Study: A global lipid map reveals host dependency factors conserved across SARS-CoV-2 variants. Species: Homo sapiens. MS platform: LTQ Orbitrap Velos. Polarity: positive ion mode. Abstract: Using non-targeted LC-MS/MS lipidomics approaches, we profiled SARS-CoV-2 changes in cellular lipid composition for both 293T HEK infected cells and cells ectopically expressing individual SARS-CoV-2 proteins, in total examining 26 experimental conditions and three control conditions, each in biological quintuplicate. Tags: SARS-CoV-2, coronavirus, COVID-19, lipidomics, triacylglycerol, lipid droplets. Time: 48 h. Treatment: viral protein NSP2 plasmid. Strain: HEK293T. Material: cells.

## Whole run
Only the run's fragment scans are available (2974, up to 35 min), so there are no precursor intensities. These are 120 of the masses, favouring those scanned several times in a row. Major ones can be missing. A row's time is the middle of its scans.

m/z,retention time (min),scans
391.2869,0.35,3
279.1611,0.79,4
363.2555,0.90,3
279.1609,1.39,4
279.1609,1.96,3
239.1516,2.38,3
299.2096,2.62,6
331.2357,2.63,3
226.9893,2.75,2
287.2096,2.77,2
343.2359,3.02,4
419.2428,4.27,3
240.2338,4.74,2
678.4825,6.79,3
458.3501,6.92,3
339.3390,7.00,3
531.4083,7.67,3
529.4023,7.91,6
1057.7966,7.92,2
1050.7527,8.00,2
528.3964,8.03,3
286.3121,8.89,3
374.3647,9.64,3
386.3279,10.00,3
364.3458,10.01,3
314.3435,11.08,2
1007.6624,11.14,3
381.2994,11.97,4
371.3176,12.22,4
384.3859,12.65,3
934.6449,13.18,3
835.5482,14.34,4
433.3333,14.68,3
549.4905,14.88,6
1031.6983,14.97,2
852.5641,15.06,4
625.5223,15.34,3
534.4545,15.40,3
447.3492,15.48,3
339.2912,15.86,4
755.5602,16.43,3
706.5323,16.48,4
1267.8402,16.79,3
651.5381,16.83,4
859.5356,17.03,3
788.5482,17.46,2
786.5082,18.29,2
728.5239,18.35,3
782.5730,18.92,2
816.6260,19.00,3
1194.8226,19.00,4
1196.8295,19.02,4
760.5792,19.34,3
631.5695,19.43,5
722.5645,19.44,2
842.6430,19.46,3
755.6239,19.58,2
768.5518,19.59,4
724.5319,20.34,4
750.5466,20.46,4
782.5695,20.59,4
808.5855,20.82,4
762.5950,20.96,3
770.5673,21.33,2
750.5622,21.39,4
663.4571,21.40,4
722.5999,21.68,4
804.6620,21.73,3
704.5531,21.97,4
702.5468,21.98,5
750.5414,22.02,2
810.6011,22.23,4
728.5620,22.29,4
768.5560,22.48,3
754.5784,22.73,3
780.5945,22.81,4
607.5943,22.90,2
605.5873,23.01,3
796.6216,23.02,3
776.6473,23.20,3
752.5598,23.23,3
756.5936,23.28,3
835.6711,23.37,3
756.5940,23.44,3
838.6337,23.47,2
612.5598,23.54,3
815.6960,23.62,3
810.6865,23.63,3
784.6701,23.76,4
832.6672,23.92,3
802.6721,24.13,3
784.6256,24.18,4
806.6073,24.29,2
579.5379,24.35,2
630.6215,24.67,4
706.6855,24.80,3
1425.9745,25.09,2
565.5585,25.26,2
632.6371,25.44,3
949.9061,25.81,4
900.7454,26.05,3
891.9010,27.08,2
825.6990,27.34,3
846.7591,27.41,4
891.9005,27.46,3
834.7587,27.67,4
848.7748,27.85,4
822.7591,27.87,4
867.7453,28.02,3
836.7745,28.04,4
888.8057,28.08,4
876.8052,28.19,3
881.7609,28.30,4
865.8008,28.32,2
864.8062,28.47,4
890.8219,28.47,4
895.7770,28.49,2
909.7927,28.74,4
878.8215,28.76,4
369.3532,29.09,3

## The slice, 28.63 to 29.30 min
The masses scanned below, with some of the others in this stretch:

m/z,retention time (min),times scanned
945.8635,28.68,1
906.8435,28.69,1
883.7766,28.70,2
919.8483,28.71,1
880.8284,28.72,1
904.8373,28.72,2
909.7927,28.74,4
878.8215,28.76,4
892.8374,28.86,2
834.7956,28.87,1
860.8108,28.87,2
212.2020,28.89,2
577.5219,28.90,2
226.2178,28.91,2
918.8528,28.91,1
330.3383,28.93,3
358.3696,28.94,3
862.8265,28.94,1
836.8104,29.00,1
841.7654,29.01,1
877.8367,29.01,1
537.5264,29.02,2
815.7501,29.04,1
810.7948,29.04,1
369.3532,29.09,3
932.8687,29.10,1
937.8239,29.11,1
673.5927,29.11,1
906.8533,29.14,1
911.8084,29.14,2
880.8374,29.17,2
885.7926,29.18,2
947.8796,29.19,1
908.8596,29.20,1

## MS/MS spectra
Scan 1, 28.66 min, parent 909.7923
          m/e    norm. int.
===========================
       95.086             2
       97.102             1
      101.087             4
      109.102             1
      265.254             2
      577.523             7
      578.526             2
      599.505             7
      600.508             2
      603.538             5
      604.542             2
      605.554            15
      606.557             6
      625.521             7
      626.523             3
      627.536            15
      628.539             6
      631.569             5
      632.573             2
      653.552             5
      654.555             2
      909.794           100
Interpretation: Likely formula C57H106O6 ([M+Na]+, ion C57H106NaO6+).
Peak assignments:
95.086: C7H11+
97.102: C7H13+
109.102: C8H13+
265.254: C18H33O+
577.523: C37H69O4+
603.538: C39H71O4+
605.554: C39H73O4+
625.521: C39H70NaO4+
653.552: C41H74NaO4+
909.794: C57H106NaO6+ (precursor)

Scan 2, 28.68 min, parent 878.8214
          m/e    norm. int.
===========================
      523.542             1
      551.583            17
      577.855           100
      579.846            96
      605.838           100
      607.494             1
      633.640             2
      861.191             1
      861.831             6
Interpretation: Tentative composition C55H108NO6+. A better scan would help confirm this. Much of the strong signal is not assigned to this ion.

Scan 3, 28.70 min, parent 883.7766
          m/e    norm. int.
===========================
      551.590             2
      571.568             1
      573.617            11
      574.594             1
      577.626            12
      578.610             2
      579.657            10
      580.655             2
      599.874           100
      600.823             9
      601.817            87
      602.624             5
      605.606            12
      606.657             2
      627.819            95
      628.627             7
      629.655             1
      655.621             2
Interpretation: Ion formula C55H104NaO6+; adduct and structure open. A better scan would help confirm this. Much of the strong signal is not assigned to this ion.

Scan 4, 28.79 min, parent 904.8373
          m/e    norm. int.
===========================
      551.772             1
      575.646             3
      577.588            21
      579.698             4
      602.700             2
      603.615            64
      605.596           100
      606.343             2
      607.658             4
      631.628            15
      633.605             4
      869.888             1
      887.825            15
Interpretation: Elutes with scan 1, and together they fit one molecule, C57H106O6, as [M+Na]+ there and [M+NH4]+ here. The ion is then C57H110NO6+.

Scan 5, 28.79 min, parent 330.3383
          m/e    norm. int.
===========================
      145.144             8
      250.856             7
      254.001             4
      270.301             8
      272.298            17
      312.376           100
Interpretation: Ion formula C20H44NO2+; adduct and structure open. Much of the strong signal is not assigned to this ion.

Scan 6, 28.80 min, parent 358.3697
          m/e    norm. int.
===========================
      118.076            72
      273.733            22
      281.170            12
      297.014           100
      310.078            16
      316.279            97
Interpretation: Tentative composition C22H48NO2+. Much of the strong signal is not assigned to this ion.

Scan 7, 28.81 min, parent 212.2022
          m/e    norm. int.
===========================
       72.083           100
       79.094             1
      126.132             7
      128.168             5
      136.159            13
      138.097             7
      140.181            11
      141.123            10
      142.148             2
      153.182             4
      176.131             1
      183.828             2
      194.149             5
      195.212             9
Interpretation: Tentative composition C13H26NO+. Much of the strong signal is not assigned to this ion.

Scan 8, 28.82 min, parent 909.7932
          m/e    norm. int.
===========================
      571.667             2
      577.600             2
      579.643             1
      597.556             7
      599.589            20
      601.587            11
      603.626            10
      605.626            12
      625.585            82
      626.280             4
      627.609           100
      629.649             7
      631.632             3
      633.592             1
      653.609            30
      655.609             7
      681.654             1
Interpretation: Likely formula C57H106O6 ([M+Na]+, ion C57H106NaO6+). Likely class: Glycerolipids. A better scan would help confirm this.
Peak assignments:
605.626: C41H81O2+
653.609: C41H81O5+

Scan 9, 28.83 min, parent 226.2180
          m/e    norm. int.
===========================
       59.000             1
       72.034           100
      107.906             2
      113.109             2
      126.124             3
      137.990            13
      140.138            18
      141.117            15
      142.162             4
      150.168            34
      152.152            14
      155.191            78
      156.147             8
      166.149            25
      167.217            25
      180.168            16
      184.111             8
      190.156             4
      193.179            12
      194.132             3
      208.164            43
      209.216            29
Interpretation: Tentative composition C14H28NO+. A better scan would help confirm this. Much of the strong signal is not assigned to this ion.

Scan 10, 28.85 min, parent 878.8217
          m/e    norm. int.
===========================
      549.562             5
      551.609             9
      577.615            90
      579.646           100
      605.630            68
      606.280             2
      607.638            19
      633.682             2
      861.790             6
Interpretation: Tentative composition C55H108NO6+. A better scan would help confirm this.

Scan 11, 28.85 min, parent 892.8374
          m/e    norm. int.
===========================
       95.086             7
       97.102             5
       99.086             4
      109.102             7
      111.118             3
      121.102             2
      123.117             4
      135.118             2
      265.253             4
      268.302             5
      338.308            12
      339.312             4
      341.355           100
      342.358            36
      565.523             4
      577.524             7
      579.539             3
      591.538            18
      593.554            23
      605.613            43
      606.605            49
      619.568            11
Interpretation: Ion formula C56H110NO6+; adduct and structure open.

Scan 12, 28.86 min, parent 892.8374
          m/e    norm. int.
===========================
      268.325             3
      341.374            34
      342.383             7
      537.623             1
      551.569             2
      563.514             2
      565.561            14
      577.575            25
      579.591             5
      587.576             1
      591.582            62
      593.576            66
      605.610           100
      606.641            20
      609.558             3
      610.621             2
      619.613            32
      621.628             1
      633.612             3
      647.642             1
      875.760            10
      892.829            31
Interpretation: Ion formula C56H110NO6+; adduct and structure open. A better scan would help confirm this.

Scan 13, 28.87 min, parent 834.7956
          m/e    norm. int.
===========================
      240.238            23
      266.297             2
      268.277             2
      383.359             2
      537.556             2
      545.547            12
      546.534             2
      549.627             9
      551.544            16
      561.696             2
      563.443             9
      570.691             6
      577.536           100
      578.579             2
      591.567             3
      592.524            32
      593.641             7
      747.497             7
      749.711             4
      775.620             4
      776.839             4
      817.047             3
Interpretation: Tentative composition C53H104NO5+. Much of the strong signal is not assigned to this ion.

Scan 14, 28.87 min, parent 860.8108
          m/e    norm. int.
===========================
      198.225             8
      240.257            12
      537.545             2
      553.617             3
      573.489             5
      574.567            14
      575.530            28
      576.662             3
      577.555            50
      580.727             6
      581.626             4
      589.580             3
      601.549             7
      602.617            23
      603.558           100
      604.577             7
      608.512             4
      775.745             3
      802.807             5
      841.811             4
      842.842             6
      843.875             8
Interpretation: Tentative composition C55H106NO5+. A better scan would help confirm this.

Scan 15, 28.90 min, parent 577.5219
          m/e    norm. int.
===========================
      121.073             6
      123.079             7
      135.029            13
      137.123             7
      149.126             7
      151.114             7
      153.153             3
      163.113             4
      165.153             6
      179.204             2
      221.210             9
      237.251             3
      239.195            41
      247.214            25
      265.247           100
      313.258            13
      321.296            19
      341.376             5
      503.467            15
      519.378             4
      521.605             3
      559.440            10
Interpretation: Tentative composition C37H69O4+. A better scan would help confirm this. Much of the strong signal is not assigned to this ion.

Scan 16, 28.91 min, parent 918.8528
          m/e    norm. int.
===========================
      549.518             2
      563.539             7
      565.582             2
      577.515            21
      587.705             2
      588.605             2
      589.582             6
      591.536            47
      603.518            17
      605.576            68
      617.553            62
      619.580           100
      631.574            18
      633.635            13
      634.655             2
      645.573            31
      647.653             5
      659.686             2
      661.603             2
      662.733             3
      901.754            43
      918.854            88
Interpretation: Ion formula C58H112NO6+; adduct and structure open.

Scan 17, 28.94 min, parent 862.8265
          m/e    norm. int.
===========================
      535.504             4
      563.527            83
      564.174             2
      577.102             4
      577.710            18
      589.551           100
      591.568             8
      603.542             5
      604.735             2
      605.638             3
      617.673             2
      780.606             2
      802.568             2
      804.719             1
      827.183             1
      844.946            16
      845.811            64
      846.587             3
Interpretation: Tentative composition C55H108NO5+.

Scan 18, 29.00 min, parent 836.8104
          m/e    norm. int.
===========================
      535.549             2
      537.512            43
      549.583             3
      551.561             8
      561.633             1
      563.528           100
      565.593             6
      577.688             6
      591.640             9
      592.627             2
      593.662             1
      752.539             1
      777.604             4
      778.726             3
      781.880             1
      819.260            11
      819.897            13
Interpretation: Tentative composition C53H106NO5+.

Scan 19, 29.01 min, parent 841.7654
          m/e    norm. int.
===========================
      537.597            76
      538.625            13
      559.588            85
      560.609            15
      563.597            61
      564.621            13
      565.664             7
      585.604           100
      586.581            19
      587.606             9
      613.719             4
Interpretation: Ion formula C53H102NaO5+; adduct and structure open. This ion alone may not settle the call.

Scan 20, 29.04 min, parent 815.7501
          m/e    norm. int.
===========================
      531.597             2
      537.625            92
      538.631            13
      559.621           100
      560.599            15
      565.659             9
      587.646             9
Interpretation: Tentative composition C51H100NaO5+. This ion alone may not settle the call.

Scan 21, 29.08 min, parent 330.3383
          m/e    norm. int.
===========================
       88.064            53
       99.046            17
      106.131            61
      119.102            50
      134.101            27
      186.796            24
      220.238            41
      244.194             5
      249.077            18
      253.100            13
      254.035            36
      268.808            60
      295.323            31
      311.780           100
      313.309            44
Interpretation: Tentative composition C20H44NO2+. Much of the strong signal is not assigned to this ion.

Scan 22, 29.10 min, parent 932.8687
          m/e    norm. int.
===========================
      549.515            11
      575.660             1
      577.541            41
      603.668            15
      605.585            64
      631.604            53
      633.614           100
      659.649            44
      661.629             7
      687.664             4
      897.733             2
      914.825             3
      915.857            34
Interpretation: Tentative composition C59H114NO6+.

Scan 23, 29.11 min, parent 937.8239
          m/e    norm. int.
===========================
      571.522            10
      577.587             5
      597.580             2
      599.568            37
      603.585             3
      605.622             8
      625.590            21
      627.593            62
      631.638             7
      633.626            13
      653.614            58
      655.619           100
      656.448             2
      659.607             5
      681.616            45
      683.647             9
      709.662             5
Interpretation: Ion formula C59H110NaO6+; adduct and structure open. A better scan would help confirm this.

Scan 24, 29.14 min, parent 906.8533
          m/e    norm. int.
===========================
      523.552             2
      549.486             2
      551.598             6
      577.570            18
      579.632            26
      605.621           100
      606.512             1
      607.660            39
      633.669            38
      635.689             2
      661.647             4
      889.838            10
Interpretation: Ion formula C57H112NO6+; adduct and structure open. A better scan would help confirm this.

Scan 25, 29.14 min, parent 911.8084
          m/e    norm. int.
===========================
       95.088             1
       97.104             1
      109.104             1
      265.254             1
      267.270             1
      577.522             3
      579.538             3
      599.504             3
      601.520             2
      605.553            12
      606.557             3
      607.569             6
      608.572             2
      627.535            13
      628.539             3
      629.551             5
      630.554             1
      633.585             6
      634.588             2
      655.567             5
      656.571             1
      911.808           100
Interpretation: Likely formula C57H108O6 ([M+Na]+, ion C57H108NaO6+). Likely class: Glycerolipids.
Peak assignments:
265.254: C18H33O+
267.270: C18H35O+
599.504: C37H68NaO4+
601.520: C37H70NaO4+
627.535: C39H72NaO4+
629.551: C39H74NaO4+
655.567: C41H76NaO4+
911.808: C57H108NaO6+ (precursor)

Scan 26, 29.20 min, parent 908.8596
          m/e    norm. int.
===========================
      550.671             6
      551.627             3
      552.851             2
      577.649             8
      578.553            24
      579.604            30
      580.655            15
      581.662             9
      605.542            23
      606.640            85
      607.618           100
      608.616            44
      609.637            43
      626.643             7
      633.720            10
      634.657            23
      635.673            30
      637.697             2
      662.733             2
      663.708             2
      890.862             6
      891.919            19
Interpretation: Tentative composition C57H112NO6+. What was isolated is the M+2 isotope of that ion.

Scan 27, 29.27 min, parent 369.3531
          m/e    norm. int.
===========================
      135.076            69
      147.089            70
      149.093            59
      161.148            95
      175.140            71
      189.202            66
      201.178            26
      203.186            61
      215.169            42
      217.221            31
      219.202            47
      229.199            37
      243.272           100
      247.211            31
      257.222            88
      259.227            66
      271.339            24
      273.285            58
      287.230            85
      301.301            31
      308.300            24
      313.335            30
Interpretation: Ion formula C27H45+; adduct and structure open. A better scan would help confirm this. Much of the strong signal is not assigned to this ion.

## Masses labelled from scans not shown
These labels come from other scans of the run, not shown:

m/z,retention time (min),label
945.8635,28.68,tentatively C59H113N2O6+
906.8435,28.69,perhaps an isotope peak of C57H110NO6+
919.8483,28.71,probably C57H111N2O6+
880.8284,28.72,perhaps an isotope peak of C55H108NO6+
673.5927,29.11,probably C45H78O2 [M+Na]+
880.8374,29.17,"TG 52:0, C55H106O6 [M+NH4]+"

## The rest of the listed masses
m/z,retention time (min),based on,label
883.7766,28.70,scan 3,probably C55H104NaO6+ (the spectrum may be mixed)
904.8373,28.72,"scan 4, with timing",probably [M+NH4]+ of the molecule that gives 909.7927 (C57H106O6)
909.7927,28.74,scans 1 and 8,probably C57H106O6 [M+Na]+
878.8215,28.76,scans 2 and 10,tentatively C55H108NO6+ (the spectrum may be mixed)
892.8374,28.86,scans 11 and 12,probably C56H110NO6+
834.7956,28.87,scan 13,tentatively C53H104NO5+ (the spectrum may be mixed)
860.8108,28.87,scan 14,tentatively C55H106NO5+
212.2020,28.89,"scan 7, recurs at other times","tentatively C13H26NO+ (the spectrum may be mixed) (perhaps background, or a peak's tail)"
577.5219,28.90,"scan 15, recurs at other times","tentatively C37H69O4+ (the spectrum may be mixed) (perhaps background, or a peak's tail)"
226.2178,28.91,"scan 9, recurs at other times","tentatively C14H28NO+ (the spectrum may be mixed) (perhaps background, or a peak's tail)"
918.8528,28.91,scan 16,probably C58H112NO6+
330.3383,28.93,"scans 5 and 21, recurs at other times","probably C20H44NO2+ (the spectrum may be mixed) (perhaps background, or a peak's tail)"
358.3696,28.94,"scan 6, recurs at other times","tentatively C22H48NO2+ (the spectrum may be mixed) (perhaps background, or a peak's tail)"
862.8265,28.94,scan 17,tentatively C55H108NO5+
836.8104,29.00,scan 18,tentatively C53H106NO5+
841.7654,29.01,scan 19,probably C53H102NaO5+
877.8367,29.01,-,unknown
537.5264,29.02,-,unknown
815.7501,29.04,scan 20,tentatively C51H100NaO5+
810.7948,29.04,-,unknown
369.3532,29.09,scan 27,probably C27H45+ (the spectrum may be mixed)
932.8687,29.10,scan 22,tentatively C59H114NO6+
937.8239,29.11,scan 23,probably C59H110NaO6+
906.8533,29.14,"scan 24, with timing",probably [M+NH4]+ of the molecule that gives 911.8084 (C57H108O6)
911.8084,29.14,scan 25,probably C57H108O6 [M+Na]+
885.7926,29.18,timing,probably [M+Na]+ of the molecule that gives 880.8374 (TG 52:0)
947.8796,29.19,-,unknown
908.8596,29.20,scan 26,perhaps an isotope peak of C57H112NO6+

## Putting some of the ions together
- At 28.74 min, 2 masses probably come from one molecule, C57H106O6: 909.7927 [M+Na]+ and 904.8373 [M+NH4]+.
- At 29.14 min, 2 masses probably come from one molecule, C57H108O6: 911.8084 [M+Na]+ and 906.8533 [M+NH4]+.
- At 29.17 min, 2 masses probably come from one molecule, TG 52:0 (C55H106O6): 880.8374 [M+NH4]+ and 885.7926 [M+Na]+.